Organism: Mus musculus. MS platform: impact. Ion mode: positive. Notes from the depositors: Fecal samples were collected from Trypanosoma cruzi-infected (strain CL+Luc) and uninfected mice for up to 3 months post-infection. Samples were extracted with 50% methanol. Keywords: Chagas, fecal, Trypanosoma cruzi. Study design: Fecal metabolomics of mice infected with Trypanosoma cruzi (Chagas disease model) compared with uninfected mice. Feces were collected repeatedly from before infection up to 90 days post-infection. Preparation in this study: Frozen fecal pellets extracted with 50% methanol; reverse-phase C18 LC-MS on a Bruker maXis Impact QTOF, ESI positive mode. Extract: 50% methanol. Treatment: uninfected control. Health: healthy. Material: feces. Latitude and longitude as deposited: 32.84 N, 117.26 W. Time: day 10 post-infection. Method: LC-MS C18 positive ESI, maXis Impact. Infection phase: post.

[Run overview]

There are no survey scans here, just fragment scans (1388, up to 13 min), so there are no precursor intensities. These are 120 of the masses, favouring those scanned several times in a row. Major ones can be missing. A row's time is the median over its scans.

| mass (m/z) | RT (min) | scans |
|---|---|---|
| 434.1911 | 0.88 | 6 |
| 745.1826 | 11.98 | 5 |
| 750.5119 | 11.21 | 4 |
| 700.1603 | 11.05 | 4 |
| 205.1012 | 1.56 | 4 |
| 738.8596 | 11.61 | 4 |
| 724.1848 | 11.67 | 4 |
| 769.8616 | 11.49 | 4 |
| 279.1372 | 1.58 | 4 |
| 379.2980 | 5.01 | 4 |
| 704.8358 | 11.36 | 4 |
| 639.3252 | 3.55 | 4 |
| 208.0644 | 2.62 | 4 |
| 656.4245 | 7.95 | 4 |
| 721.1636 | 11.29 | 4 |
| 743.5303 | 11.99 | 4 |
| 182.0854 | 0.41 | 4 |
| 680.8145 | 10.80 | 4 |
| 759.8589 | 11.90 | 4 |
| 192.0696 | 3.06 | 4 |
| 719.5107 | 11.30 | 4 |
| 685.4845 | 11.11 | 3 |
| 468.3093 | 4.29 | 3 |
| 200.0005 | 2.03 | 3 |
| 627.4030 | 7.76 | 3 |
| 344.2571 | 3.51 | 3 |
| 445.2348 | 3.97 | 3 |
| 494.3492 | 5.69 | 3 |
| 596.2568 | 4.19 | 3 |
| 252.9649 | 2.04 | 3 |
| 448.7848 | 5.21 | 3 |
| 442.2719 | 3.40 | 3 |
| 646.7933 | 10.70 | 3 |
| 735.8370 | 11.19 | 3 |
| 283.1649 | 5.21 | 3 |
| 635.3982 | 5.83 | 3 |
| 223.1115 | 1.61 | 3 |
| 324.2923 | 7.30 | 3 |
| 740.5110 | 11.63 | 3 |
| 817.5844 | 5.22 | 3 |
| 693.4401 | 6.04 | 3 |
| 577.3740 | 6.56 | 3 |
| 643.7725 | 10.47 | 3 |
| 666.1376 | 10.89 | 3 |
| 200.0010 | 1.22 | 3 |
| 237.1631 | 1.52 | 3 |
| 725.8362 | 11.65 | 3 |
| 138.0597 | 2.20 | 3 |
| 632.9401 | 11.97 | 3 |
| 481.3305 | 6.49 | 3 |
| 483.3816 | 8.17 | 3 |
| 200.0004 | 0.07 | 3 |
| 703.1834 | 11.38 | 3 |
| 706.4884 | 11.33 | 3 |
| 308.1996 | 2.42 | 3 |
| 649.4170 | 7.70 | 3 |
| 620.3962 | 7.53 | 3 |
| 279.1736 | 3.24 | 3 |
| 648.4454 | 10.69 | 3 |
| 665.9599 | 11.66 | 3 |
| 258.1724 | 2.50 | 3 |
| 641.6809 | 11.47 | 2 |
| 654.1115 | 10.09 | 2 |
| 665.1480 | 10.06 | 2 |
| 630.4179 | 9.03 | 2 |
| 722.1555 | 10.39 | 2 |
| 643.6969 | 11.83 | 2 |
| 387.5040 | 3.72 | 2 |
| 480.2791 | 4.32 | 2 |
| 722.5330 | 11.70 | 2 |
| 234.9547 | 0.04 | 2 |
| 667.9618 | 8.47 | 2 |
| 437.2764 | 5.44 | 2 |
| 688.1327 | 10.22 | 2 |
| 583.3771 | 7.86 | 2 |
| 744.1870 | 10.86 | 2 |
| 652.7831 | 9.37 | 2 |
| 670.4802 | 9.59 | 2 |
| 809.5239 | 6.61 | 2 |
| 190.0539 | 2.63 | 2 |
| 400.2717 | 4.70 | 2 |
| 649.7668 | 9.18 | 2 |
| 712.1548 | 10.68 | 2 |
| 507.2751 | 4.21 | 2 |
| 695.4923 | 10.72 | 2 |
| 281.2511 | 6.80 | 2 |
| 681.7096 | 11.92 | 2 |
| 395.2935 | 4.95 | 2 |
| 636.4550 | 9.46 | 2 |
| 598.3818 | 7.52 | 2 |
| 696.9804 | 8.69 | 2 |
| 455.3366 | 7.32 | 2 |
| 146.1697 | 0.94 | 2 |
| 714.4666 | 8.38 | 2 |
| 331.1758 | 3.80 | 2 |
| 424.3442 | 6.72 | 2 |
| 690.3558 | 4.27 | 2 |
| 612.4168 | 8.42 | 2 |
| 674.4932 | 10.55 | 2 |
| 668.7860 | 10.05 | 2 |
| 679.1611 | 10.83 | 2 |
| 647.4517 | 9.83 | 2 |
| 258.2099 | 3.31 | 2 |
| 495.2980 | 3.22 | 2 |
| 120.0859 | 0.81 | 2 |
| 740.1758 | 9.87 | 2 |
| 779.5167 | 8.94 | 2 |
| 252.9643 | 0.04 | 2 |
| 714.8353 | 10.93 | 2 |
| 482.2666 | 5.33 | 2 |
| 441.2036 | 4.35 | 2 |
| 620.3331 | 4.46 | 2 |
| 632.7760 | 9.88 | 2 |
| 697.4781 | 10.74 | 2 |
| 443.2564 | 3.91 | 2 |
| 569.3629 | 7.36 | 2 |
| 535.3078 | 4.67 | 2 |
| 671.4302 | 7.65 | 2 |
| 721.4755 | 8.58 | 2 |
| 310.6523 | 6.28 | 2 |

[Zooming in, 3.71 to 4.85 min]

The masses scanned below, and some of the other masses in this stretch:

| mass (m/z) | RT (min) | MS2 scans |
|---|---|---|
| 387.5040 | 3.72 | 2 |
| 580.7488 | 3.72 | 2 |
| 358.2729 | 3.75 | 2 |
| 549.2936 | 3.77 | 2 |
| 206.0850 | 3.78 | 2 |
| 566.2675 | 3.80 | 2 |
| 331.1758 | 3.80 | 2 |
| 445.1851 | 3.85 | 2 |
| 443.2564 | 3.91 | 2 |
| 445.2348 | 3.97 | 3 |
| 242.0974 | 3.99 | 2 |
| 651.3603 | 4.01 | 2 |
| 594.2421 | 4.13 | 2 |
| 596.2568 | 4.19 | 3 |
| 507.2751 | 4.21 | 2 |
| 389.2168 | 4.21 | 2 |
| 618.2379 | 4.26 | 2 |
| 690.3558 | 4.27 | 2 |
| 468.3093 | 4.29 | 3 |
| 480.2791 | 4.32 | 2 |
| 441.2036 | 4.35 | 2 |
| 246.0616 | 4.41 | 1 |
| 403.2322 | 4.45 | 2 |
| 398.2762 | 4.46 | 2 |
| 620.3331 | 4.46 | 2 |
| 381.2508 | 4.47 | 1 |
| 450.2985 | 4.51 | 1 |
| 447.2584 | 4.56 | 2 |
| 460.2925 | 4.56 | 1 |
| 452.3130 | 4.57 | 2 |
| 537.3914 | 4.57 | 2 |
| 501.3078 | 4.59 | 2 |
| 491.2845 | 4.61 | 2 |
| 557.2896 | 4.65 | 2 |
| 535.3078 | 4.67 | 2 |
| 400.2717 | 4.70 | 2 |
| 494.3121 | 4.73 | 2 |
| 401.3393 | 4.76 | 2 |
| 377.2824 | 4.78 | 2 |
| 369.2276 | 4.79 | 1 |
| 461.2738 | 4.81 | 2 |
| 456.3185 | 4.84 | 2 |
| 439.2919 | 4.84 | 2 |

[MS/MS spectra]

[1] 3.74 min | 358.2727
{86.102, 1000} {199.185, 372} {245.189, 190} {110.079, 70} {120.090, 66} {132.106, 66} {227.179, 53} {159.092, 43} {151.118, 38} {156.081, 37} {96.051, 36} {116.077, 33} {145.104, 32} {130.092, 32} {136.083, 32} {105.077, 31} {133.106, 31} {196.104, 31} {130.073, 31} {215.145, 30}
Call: Tentative composition C18H36N3O4+. Some main peaks are unassigned, so the spectrum may be mixed.

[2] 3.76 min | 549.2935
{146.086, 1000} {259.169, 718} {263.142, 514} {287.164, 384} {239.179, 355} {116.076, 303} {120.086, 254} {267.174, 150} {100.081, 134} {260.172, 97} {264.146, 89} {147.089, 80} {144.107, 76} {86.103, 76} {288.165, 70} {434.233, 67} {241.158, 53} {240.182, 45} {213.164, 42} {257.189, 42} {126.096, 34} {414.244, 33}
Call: Tentative composition C27H41N4O8+.

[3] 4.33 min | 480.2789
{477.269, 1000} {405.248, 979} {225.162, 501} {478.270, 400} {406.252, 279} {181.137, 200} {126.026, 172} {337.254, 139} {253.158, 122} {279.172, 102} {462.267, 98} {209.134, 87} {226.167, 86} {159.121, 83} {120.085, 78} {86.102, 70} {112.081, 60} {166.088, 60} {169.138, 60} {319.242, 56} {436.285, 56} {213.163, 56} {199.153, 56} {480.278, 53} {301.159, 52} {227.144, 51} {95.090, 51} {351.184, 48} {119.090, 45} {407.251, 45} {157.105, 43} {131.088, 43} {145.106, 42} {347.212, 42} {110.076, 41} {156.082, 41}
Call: Ion formula C26H42NO5S+; adduct and structure open. A better scan would help confirm this.

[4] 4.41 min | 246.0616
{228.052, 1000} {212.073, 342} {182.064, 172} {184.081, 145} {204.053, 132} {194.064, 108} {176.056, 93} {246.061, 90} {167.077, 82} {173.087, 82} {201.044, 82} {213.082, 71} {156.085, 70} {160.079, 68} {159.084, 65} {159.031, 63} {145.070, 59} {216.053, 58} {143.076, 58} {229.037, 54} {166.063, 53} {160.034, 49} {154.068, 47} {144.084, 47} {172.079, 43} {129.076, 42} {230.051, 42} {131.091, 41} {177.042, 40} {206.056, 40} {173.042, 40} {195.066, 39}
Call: Losses from the precursor: H2O to 228.052, H2S to 212.073.

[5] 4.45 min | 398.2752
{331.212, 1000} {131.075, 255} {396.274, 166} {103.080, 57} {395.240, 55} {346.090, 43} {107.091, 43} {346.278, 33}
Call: Tentative composition C18H40NO8+. This ion alone may not settle the call.

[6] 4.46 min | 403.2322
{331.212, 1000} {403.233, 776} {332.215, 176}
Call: Ion C18H36NaO8+, likely [M+Na]+ of C18H36O8; structure open. Estimated probability 0.85.

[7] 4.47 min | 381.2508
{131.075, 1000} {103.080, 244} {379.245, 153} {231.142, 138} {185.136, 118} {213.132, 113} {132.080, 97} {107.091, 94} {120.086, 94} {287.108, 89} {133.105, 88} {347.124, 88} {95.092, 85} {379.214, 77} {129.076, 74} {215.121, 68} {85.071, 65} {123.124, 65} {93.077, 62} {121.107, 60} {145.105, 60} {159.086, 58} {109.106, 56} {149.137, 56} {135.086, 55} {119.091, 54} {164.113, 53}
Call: Elutes with scan 6, and together they fit one molecule, C18H36O8, as [M+Na]+ there and [M+H]+ here. The ion is then C18H37O8+.

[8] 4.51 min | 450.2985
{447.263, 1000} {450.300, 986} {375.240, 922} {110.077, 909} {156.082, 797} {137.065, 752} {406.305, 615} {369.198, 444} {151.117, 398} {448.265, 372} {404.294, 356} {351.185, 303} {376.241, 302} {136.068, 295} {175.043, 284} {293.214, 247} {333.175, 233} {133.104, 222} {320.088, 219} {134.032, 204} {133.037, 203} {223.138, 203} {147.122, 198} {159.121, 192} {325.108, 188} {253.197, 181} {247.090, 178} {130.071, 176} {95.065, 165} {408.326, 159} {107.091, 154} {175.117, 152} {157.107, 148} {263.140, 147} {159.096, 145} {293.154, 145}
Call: Tentative composition C24H40N3O5+. A better scan would help confirm this. Some main peaks are unassigned, so the spectrum may be mixed.

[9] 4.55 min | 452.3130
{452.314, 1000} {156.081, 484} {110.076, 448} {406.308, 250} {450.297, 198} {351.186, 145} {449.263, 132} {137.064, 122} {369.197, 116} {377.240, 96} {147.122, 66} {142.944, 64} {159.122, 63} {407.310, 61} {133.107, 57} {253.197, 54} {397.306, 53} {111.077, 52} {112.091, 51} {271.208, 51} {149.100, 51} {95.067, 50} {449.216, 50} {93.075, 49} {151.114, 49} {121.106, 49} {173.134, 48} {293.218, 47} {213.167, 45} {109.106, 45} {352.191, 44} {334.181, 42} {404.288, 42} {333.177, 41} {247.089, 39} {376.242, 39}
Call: Ion formula C24H42N3O5+; adduct and structure open. A better scan would help confirm this.

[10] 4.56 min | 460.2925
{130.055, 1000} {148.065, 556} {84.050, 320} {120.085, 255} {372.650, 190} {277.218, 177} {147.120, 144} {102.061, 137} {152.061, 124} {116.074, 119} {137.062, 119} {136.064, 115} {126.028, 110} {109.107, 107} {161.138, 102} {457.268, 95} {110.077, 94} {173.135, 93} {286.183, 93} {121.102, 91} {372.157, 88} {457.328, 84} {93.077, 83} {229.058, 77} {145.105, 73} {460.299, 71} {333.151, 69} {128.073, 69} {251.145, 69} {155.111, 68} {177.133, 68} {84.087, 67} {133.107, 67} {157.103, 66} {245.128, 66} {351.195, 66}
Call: Tentative composition C23H42NO8+. This spectrum alone may not be enough to confirm it. Some main peaks are unassigned, so the spectrum may be mixed.

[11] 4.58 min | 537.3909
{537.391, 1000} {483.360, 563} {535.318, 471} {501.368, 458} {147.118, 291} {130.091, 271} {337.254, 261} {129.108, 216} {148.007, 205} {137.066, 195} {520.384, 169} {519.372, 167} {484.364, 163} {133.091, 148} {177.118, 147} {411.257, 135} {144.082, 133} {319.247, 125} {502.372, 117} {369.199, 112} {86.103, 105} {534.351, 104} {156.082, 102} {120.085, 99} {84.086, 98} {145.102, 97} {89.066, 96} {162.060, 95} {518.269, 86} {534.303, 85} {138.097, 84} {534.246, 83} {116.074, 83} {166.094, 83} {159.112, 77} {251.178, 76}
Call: Ion formula C30H53N2O6+; adduct and structure open. A better scan would help confirm this.

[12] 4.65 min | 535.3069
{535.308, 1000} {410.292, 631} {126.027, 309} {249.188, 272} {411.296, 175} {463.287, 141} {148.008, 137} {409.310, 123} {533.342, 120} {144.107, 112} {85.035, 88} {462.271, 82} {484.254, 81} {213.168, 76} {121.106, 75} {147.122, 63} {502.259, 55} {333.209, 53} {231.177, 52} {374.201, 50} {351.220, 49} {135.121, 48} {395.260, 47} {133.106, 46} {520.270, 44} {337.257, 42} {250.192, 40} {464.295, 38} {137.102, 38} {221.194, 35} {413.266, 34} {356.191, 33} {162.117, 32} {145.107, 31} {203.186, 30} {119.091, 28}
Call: Tentative composition C25H47N2O8S+. Estimated probability 0.64.
Fragment ions: m/z 535.308 C25H47N2O8S+ (precursor) | m/z 484.254 C25H40O7S+• | m/z 463.287 C22H43N2O6S+ (loss of C3H4O2) | m/z 413.266 C21H37N2O6+ | m/z 410.292 C23H40NO5+ | m/z 395.260 C18H39N2O5S+ | m/z 374.201 C18H32NO5S+ | m/z 356.191 C18H30NO4S+ | m/z 213.168 C13H25S+ | m/z 148.008 C4H6NO3S+ | m/z 147.122 C8H19S+
Chance of each structure for C25H46N2O8S [M+H]+: C[N+](C)(C)CC(CC(=O)[O-])OC(=O)CCCCCCCC=CCCCCCC(=O)NCCS(=O)(=O)O (in silico): 0.22 | something else: 0.78

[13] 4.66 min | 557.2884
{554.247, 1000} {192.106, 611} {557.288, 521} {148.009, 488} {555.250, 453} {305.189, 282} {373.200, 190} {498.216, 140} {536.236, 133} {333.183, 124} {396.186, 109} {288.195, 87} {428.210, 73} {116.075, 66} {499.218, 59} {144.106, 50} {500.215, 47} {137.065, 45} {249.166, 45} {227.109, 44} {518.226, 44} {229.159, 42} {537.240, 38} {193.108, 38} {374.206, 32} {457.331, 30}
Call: Tentative composition C25H46N2NaO8S+. This ion alone may not settle the call.

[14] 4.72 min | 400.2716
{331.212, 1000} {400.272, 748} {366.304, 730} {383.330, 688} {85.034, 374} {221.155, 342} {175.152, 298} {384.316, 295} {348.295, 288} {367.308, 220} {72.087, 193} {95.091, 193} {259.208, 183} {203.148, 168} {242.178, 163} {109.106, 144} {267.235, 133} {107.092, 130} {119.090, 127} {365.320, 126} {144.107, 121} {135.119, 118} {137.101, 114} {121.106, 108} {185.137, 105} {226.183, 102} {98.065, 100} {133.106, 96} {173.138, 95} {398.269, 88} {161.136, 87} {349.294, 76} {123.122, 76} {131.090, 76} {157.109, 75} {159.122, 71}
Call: A weak lead: CAR 14:2;O2, C21H37NO6, [M+H]+. Some main peaks are unassigned, so the spectrum may be mixed.

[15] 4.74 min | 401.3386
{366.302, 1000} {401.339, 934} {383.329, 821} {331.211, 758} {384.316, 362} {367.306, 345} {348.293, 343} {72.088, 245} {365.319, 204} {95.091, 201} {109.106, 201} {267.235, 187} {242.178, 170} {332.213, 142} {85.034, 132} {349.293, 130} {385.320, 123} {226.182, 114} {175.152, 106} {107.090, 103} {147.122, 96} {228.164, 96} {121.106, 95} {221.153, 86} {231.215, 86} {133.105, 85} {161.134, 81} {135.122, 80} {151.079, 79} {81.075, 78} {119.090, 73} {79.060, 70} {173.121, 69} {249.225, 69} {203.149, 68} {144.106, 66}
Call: Ion C22H45N2O4+, likely [M+H]+ of C22H44N2O4; structure open.

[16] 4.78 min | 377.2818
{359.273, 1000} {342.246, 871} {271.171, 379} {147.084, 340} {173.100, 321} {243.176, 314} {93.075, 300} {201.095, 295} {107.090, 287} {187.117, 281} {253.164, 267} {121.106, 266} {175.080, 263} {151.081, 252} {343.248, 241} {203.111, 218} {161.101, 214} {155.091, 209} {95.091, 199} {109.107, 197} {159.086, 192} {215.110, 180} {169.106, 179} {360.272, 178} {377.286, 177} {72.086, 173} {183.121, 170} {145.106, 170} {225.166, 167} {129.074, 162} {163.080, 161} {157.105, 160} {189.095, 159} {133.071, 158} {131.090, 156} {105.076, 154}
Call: Tentative composition C22H37N2O3+. Some main peaks are unassigned, so the spectrum may be mixed.

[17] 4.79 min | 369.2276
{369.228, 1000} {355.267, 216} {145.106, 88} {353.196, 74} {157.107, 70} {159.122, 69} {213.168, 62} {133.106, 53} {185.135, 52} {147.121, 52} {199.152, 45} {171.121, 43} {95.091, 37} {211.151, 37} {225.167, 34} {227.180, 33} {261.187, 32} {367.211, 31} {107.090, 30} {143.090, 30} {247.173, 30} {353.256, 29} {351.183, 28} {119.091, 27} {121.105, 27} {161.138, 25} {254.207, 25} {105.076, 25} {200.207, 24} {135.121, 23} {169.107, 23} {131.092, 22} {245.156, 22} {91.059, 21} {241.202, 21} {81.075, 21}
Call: Ion formula C18H34NaO6+; adduct and structure open. This ion alone may not settle the call.

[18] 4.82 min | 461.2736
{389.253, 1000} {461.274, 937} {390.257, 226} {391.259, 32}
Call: Ion C21H42NaO9+, likely [M+Na]+ of C21H42O9; structure open. Estimated probability 0.78.
Chance of each structure for C21H42O9 [M+Na]+: CC(O)COC(C)COC(C)COC(C)COC(C)COC(C)COCCC(=O)O: 0.24 | CC(O)COC(C)COC(C)COC(C)COC(C)COC(C)COC(C)C(=O)O (in silico): 0.11 | something else: 0.65

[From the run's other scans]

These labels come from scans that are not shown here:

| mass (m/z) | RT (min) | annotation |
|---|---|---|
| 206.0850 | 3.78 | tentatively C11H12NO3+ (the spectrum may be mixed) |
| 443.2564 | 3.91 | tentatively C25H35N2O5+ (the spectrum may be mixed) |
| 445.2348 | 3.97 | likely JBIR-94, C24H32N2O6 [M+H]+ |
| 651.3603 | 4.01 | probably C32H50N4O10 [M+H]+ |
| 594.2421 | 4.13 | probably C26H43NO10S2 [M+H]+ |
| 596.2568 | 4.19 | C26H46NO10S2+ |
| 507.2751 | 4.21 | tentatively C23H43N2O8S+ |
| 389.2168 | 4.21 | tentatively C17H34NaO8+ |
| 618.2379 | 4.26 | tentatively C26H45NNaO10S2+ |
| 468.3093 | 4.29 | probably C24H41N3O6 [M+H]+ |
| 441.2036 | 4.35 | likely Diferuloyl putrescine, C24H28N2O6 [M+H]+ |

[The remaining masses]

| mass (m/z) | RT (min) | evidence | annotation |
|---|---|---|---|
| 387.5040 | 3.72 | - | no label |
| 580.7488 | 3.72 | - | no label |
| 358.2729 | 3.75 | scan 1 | tentatively C18H36N3O4+ (the spectrum may be mixed) |
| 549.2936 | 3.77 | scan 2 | tentatively C27H41N4O8+ |
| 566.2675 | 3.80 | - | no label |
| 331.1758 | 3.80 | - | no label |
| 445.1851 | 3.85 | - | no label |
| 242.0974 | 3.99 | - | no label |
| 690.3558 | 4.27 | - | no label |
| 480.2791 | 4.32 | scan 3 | probably C26H42NO5S+ |
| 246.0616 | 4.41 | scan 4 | no label |
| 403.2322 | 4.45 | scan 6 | probably C18H36O8 [M+Na]+ |
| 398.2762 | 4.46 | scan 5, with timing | probably [M+NH4]+ of the molecule that gives 403.2322 (C18H36O8) |
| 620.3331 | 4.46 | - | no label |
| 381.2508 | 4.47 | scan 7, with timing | probably [M+H]+ of the molecule that gives 403.2322 (C18H36O8) |
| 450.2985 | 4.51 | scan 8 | tentatively C24H40N3O5+ (the spectrum may be mixed) |
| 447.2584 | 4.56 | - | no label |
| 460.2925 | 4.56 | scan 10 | tentatively C23H42NO8+ (the spectrum may be mixed) |
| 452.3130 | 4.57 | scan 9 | probably C24H42N3O5+ |
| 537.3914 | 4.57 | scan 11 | probably C30H53N2O6+ |
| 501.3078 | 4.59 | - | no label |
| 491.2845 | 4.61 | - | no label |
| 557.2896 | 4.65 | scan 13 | tentatively C25H46N2NaO8S+ |
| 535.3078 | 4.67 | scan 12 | tentatively C25H47N2O8S+ |
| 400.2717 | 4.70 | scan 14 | tentatively CAR 14:2;O2, C21H37NO6 [M+H]+ (the spectrum may be mixed) |
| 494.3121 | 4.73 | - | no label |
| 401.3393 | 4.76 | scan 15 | probably C22H44N2O4 [M+H]+ |
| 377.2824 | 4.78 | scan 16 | tentatively C22H37N2O3+ (the spectrum may be mixed) |
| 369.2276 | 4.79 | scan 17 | probably C18H34NaO6+ |
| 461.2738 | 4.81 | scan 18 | probably C21H42O9 [M+Na]+ |
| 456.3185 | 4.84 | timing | probably [M+NH4]+ of the molecule that gives 461.2738 (C21H42O9) |
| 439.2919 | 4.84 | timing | probably [M+H]+ of the molecule that gives 461.2738 (C21H42O9) |

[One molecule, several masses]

- At 4.45 min, 3 masses probably come from one molecule, C18H36O8: 403.2322 [M+Na]+, 381.2508 [M+H]+ and 398.2762 [M+NH4]+.
- At 4.81 min, 3 masses probably come from one molecule, C21H42O9: 461.2738 [M+Na]+, 439.2919 [M+H]+ and 456.3185 [M+NH4]+.